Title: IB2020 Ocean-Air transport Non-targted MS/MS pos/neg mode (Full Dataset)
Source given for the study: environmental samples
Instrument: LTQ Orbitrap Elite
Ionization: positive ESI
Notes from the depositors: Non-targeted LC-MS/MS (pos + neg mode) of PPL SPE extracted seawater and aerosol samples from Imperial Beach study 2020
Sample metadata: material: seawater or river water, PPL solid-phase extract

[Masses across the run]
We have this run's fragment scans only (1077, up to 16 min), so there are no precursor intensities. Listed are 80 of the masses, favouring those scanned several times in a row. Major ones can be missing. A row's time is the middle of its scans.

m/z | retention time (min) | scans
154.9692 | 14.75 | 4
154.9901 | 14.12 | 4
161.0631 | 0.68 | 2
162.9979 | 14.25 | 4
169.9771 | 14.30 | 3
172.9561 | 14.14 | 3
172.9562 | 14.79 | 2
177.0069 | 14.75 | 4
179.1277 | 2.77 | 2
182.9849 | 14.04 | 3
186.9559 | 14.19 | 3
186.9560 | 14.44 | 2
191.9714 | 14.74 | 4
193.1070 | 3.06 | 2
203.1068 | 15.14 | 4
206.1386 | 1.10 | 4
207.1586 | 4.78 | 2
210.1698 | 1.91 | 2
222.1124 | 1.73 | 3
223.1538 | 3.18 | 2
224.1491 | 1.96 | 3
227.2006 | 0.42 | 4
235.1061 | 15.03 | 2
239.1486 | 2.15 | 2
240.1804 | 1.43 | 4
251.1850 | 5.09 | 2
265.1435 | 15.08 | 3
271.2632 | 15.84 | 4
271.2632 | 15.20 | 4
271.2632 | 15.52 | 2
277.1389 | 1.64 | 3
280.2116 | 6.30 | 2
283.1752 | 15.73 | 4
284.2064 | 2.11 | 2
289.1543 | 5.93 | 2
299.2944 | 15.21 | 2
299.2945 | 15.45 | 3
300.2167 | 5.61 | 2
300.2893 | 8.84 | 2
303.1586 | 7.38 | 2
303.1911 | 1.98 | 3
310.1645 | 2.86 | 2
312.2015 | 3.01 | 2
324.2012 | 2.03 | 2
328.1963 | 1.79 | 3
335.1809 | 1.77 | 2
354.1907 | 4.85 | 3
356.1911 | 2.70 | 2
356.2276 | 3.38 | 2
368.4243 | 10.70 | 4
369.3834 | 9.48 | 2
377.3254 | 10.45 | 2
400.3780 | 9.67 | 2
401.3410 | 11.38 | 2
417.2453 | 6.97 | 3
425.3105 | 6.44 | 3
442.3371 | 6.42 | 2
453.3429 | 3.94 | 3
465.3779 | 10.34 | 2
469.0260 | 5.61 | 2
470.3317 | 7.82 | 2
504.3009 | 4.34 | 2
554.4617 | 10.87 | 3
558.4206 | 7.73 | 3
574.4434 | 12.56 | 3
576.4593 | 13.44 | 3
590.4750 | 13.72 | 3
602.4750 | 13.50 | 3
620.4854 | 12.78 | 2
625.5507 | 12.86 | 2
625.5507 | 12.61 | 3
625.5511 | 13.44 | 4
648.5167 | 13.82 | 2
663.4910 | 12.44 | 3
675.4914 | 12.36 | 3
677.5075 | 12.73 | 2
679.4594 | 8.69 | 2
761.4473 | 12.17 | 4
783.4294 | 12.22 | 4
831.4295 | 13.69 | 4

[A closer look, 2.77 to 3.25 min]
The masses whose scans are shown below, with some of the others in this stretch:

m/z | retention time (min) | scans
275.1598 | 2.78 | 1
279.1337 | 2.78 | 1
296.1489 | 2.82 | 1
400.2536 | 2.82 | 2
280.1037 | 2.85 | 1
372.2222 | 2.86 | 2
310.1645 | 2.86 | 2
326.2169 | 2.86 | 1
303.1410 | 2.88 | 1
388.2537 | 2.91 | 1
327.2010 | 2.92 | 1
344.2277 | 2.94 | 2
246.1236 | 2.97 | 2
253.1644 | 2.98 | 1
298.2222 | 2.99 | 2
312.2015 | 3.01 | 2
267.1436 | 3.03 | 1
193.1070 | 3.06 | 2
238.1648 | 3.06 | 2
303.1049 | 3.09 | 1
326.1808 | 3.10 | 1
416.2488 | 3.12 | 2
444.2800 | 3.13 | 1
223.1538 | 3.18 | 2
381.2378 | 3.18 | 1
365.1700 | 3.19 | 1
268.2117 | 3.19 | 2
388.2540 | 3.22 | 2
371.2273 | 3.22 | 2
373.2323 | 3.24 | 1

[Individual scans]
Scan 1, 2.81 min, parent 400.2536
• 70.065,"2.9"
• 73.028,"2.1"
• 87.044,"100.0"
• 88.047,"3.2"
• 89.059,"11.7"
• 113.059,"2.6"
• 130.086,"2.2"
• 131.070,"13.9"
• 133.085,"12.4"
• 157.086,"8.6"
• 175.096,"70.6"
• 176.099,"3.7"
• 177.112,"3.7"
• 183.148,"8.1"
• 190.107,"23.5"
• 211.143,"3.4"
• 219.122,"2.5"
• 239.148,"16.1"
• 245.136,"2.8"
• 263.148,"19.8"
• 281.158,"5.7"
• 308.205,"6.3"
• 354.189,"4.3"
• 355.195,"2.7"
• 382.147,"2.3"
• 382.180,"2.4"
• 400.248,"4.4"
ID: Ion formula probably C17H38NO9+.
Assigned peaks: 87.044 = C4H7O2+ | 89.059 = C4H9O2+ | 131.070 = C6H11O3+ | 133.085 = C6H13O3+ | 157.086 = C8H13O3+ | 175.096 = C8H15O4+ | 190.107 = C8H16NO4+ | 239.148 = C10H23O6+ | 281.158 = C12H25O7+ | 308.205 = C14H30NO6+ | 400.248 = C17H38NO9+ precursor

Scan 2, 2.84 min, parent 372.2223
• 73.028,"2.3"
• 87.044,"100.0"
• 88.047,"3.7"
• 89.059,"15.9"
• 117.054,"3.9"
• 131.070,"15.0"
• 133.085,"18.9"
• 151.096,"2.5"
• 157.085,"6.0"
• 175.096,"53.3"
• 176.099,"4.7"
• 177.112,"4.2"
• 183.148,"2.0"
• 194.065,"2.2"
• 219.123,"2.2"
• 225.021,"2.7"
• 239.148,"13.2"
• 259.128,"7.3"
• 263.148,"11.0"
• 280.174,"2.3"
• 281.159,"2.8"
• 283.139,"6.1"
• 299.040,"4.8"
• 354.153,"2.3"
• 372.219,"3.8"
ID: Ion C15H34NO9+, likely [M+NH4]+ of C15H30O9; structure open.
Assigned peaks: 87.044 = C4H7O2+ | 89.059 = C4H9O2+ | 131.070 = C6H11O3+ | 133.085 = C6H13O3+ | 157.085 = C8H13O3+ | 175.096 = C8H15O4+ | 177.112 = C8H17O4+ | 239.148 = C10H23O6+ | 263.148 = C12H23O6+ | 372.219 = C15H34NO9+ precursor
Chance of each structure for C15H30O9 [M+NH4]+: O=C(O)CCOCCOCCOCCOCCOCCOCCO (0.33) | other (0.67)

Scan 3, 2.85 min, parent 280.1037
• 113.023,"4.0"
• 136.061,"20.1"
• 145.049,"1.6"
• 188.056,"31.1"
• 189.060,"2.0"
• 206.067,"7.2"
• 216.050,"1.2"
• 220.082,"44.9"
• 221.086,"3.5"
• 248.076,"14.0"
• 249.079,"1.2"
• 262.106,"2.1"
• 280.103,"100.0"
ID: Ion C11H14N5O4+, likely [M+H]+ of C11H13N5O4; structure open. Likely class: Carboxylic acids and derivatives.
Assigned peaks: 113.023 = C5H5O3+ | 136.061 = C5H6N5+ | 188.056 = C8H6N5O+ | 206.067 = C8H8N5O2+ | 220.082 = C9H10N5O2+ | 248.076 = C10H10N5O3+ | 280.103 = C11H14N5O4+ precursor
Chance of each structure for C11H13N5O4 [M+H]+: COC(=O)CC(Nc1ncnc2nc[nH]c12)C(=O)OC (in silico) (0.17) | other (0.83)

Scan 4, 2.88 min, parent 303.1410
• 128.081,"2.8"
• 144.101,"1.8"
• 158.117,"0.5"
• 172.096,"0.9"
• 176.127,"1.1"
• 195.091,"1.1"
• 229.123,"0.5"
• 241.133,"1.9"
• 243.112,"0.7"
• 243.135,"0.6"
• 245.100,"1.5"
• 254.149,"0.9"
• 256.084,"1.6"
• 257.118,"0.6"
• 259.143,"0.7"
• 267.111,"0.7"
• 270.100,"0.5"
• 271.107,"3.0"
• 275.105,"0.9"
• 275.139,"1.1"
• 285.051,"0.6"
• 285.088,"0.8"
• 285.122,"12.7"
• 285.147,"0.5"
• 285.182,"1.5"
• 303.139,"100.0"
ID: Ion formula probably C12H24NaO7+. This spectrum alone may not be enough to confirm it.

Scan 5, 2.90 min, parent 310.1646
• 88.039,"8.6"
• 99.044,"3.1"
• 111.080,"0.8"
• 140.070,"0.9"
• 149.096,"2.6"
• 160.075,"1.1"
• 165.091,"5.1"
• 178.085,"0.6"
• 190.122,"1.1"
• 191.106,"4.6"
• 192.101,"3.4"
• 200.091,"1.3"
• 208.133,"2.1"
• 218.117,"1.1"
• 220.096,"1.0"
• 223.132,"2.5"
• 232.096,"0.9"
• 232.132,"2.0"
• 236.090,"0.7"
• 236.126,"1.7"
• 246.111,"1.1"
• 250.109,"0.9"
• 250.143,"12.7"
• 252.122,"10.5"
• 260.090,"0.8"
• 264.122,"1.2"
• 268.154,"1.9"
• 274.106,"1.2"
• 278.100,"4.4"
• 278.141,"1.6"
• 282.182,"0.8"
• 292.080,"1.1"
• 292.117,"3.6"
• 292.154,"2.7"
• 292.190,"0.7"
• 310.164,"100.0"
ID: The ion is C16H24NO5+.
Assigned peaks: 88.039 = C3H6NO2+ | 99.044 = C5H7O2+ | 111.080 = C7H11O+ | 140.070 = C7H10NO2+ | 149.096 = C10H13O+ | 160.075 = C10H10NO+ | 165.091 = C10H13O2+ | 178.085 = C10H12NO2+ | 190.122 = C12H16NO+ | 191.106 = C12H15O2+ | 192.101 = C11H14NO2+ | 200.091 = C9H14NO4+ | 208.133 = C12H18NO2+ | 218.117 = C13H16NO2+ | 220.096 = C12H14NO3+ | 223.132 = C13H19O3+ | 232.096 = C13H14NO3+ | 232.132 = C14H18NO2+ | 236.090 = C12H14NO4+ | 236.126 = C13H18NO3+ | 246.111 = C14H16NO3+ | 250.143 = C14H20NO3+ | 252.122 = C13H18NO4+ | 264.122 = C14H18NO4+ | 268.154 = C14H22NO4+ | 292.154 = C16H22NO4+ | 310.164 = C16H24NO5+ precursor

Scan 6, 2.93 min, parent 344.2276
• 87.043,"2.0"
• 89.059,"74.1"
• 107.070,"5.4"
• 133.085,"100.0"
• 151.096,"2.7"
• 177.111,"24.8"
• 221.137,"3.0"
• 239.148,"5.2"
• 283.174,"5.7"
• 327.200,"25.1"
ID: [M+NH4]+ of C14H30O8: heptaethylene glycol, OCCOCCOCCOCCOCCOCCOCCO.
Assigned peaks: 89.059 = C4H9O2+ (*CCOCCO) | 107.070 = C4H11O3+ (*OCCOCCO) | 133.085 = C6H13O3+ (*CCOCCOCCO) | 177.111 = C8H17O4+ (*CCOCCOCCOCCO) | 239.148 = C10H23O6+ (*OCCOCCOCCOCCOCCO) | 283.174 = C12H27O7+ (*OCCOCCOCCOCCOCCOCCO) | 327.200 = C14H31O8+
Chance of each structure for C14H30O8 [M+NH4]+: heptaethylene glycol, OCCOCCOCCOCCOCCOCCOCCO (0.96) | other (0.04)

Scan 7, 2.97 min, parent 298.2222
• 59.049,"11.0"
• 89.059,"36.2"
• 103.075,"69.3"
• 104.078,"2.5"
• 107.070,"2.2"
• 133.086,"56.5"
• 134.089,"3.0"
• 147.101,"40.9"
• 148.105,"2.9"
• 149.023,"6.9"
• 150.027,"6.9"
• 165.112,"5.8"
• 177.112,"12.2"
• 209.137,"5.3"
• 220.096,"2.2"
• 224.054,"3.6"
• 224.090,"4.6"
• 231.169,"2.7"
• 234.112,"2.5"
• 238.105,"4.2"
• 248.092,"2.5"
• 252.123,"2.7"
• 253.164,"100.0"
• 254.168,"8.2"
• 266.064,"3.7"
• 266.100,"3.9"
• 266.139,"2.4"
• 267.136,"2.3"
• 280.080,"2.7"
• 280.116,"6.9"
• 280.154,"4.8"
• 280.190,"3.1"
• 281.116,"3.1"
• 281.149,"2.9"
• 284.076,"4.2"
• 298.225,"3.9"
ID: Ion formula probably C13H32NO6+.
Assigned peaks: 59.049 = C3H7O+ | 89.059 = C4H9O2+ | 103.075 = C5H11O2+ | 133.086 = C6H13O3+ | 147.101 = C7H15O3+ | 165.112 = C7H17O4+ | 209.137 = C9H21O5+ | 253.164 = C11H25O6+

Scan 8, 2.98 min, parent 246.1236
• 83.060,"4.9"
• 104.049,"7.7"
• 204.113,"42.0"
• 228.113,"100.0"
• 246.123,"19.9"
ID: Putatively 4-Acetamidoantipyrine (C13H15N3O2, [M+H]+): CC(=O)Nc1c(C)n(C)n(-c2ccccc2)c1=O.
Assigned peaks: 83.060 = C4H7N2+ | 104.049 = C7H6N+ | 204.113 = C11H14N3O+ | 228.113 = C13H14N3O+ | 246.123 = C13H16N3O2+ precursor

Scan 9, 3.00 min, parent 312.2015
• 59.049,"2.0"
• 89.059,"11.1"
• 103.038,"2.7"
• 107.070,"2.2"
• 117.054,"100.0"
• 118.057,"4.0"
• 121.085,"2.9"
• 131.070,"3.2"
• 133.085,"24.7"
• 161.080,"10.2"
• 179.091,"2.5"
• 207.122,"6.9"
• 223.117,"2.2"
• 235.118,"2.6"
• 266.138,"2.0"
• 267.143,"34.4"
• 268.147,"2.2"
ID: Ion C13H30NO7+, likely [M+NH4]+ of C13H26O7; structure open.
Assigned peaks: 89.059 = C4H9O2+ | 117.054 = C5H9O3+ | 133.085 = C6H13O3+ | 161.080 = C7H13O4+ | 207.122 = C9H19O5+ | 267.143 = C11H23O7+
Chance of each structure for C13H26O7 [M+NH4]+: CCOCCOCCOCCOCCOCC(=O)OC (0.08) | CCOC(=O)CCOCCOCCOCCOCCO (0.07) | other (0.85)

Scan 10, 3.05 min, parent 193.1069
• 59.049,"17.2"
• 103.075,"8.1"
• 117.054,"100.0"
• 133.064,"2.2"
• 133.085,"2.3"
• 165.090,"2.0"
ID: Ion C8H17O5+, likely [M+H]+ of C8H16O5; structure open.
Assigned peaks: 59.049 = C3H7O+ | 103.075 = C5H11O2+ | 117.054 = C5H9O3+
Chance of each structure for C8H16O5 [M+H]+: 2-(2-methoxyethoxy)ethyl 2-methoxyacetate, COCCOCCOC(=O)COC (0.09) | 2-(2-methoxyethoxy)ethyl 2-hydroxypropanoate, COCCOCCOC(=O)C(C)O (0.04) | other (0.87)

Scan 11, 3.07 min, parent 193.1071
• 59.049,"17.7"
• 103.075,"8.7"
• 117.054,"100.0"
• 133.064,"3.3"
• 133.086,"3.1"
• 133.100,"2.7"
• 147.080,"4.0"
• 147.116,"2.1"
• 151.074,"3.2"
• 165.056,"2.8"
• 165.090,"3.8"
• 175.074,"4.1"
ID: Ion C8H17O5+, likely [M+H]+ of C8H16O5; structure open.
Assigned peaks: 59.049 = C3H7O+ | 103.075 = C5H11O2+ | 117.054 = C5H9O3+
Chance of each structure for C8H16O5 [M+H]+: 2-(2-methoxyethoxy)ethyl 2-methoxyacetate, COCCOCCOC(=O)COC (0.09) | 2-(2-methoxyethoxy)ethyl 2-hydroxypropanoate, COCCOCCOC(=O)C(C)O (0.04) | other (0.87)

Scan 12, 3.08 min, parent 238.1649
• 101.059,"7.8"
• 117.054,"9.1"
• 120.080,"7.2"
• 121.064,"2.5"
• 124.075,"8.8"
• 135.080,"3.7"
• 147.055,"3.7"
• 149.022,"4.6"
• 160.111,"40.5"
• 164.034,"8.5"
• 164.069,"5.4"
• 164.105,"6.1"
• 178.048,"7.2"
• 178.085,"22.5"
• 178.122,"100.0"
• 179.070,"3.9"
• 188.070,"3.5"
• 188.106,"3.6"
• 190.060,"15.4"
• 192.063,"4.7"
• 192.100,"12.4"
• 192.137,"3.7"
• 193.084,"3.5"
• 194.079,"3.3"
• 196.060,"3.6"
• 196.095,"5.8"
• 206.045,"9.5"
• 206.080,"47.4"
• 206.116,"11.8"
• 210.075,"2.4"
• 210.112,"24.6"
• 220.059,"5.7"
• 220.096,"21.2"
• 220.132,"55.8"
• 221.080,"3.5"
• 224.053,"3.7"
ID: Unassigned.

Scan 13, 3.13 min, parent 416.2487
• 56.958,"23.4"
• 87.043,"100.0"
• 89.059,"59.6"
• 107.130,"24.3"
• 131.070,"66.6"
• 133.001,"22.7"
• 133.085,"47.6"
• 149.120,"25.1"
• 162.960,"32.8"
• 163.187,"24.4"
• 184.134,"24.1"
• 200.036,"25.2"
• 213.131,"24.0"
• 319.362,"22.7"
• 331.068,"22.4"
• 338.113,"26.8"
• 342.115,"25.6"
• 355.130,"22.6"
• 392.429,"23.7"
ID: Ion formula probably C17H38NO10+. A better scan would help confirm this.

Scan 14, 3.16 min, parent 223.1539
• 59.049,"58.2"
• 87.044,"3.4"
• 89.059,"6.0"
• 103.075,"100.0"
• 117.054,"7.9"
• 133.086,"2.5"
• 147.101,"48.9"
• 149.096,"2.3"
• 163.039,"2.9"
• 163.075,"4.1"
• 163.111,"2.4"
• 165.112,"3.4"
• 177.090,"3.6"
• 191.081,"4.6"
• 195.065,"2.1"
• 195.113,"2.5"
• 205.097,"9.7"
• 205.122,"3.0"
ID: The ion is C10H23O5+. Likely class: Organooxygen compounds.
Assigned peaks: 59.049 = C3H7O+ | 89.059 = C4H9O2+ | 103.075 = C5H11O2+ | 117.054 = C5H9O3+ | 147.101 = C7H15O3+

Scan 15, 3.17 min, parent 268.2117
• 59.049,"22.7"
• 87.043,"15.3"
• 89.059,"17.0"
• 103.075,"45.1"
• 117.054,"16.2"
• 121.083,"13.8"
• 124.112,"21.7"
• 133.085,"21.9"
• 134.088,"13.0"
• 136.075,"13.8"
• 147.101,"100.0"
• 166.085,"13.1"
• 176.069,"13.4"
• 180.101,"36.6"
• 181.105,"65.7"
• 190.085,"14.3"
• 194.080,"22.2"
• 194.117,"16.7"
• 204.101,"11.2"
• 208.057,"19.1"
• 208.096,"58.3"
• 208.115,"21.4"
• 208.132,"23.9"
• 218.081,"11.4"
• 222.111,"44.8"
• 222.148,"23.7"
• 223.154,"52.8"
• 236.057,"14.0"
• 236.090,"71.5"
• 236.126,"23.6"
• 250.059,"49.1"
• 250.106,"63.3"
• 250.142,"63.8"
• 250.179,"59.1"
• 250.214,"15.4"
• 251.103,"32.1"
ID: Ion formula probably C12H30NO5+. A better scan would help confirm this.

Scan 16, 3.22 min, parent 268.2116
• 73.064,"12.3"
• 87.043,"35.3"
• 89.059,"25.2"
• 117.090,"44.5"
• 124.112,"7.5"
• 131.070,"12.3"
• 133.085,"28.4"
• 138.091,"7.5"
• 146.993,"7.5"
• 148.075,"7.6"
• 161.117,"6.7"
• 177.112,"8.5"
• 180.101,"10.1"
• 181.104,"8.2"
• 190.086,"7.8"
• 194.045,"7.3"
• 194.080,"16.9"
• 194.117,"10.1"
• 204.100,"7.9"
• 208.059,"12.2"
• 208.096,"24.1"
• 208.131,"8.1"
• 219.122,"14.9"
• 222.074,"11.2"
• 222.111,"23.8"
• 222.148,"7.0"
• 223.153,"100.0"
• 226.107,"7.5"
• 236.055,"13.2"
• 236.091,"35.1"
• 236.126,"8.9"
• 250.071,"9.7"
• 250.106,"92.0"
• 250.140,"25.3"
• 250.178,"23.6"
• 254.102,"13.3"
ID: Ion C12H30NO5+, likely [M+NH4]+ of C12H26O5; structure open.

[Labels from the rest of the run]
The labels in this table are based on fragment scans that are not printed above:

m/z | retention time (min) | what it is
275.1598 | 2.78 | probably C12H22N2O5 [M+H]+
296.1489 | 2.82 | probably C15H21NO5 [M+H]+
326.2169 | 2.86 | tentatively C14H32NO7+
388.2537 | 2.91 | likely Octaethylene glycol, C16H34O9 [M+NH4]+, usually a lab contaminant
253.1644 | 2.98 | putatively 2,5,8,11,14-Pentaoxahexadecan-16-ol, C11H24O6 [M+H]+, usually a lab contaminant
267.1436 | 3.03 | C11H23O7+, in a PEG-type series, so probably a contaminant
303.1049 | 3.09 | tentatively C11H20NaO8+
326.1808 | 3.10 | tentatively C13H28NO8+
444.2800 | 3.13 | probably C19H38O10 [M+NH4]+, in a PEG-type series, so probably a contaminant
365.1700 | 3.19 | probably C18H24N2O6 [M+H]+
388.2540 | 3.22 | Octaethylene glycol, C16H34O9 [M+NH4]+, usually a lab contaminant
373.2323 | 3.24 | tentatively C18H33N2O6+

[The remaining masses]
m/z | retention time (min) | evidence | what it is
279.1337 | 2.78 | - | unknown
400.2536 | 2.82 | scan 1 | tentatively C17H38NO9+, in a PEG-type series, so probably a contaminant
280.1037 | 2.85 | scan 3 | probably C11H13N5O4 [M+H]+
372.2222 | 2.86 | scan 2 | probably C15H30O9 [M+NH4]+, in a PEG-type series, so probably a contaminant
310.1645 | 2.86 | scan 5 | C16H24NO5+
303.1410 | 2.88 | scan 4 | tentatively C12H24NaO7+
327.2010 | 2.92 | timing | probably [M+H]+ of the molecule that gives 344.2277 (heptaethylene glycol), usually a lab contaminant
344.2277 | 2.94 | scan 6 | heptaethylene glycol, C14H30O8 [M+NH4]+, usually a lab contaminant
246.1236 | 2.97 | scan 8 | putatively 4-Acetamidoantipyrine, C13H15N3O2 [M+H]+
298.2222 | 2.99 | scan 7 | tentatively C13H32NO6+
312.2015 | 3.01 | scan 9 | probably C13H26O7 [M+NH4]+, in a PEG-type series, so probably a contaminant
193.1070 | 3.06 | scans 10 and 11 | probably C8H16O5 [M+H]+
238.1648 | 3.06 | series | probably a PEG-type polymer or detergent, one of a series with steps of C2H4O
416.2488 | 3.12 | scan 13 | tentatively C17H38NO10+, in a PEG-type series, so probably a contaminant
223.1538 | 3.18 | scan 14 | C10H23O5+
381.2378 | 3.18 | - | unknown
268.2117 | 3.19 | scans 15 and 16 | probably C12H26O5 [M+NH4]+
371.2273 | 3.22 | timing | probably [M+H]+ of the molecule that gives 388.2540 (Octaethylene glycol), usually a lab contaminant

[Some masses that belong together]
- At 2.94 min, 2 masses probably come from one molecule, heptaethylene glycol (C14H30O8), usually a lab contaminant: 344.2277 [M+NH4]+ and 327.2010 [M+H]+.
- At 3.22 min, 2 masses probably come from one molecule, Octaethylene glycol (C16H34O9), usually a lab contaminant: 388.2540 [M+NH4]+ and 371.2273 [M+H]+.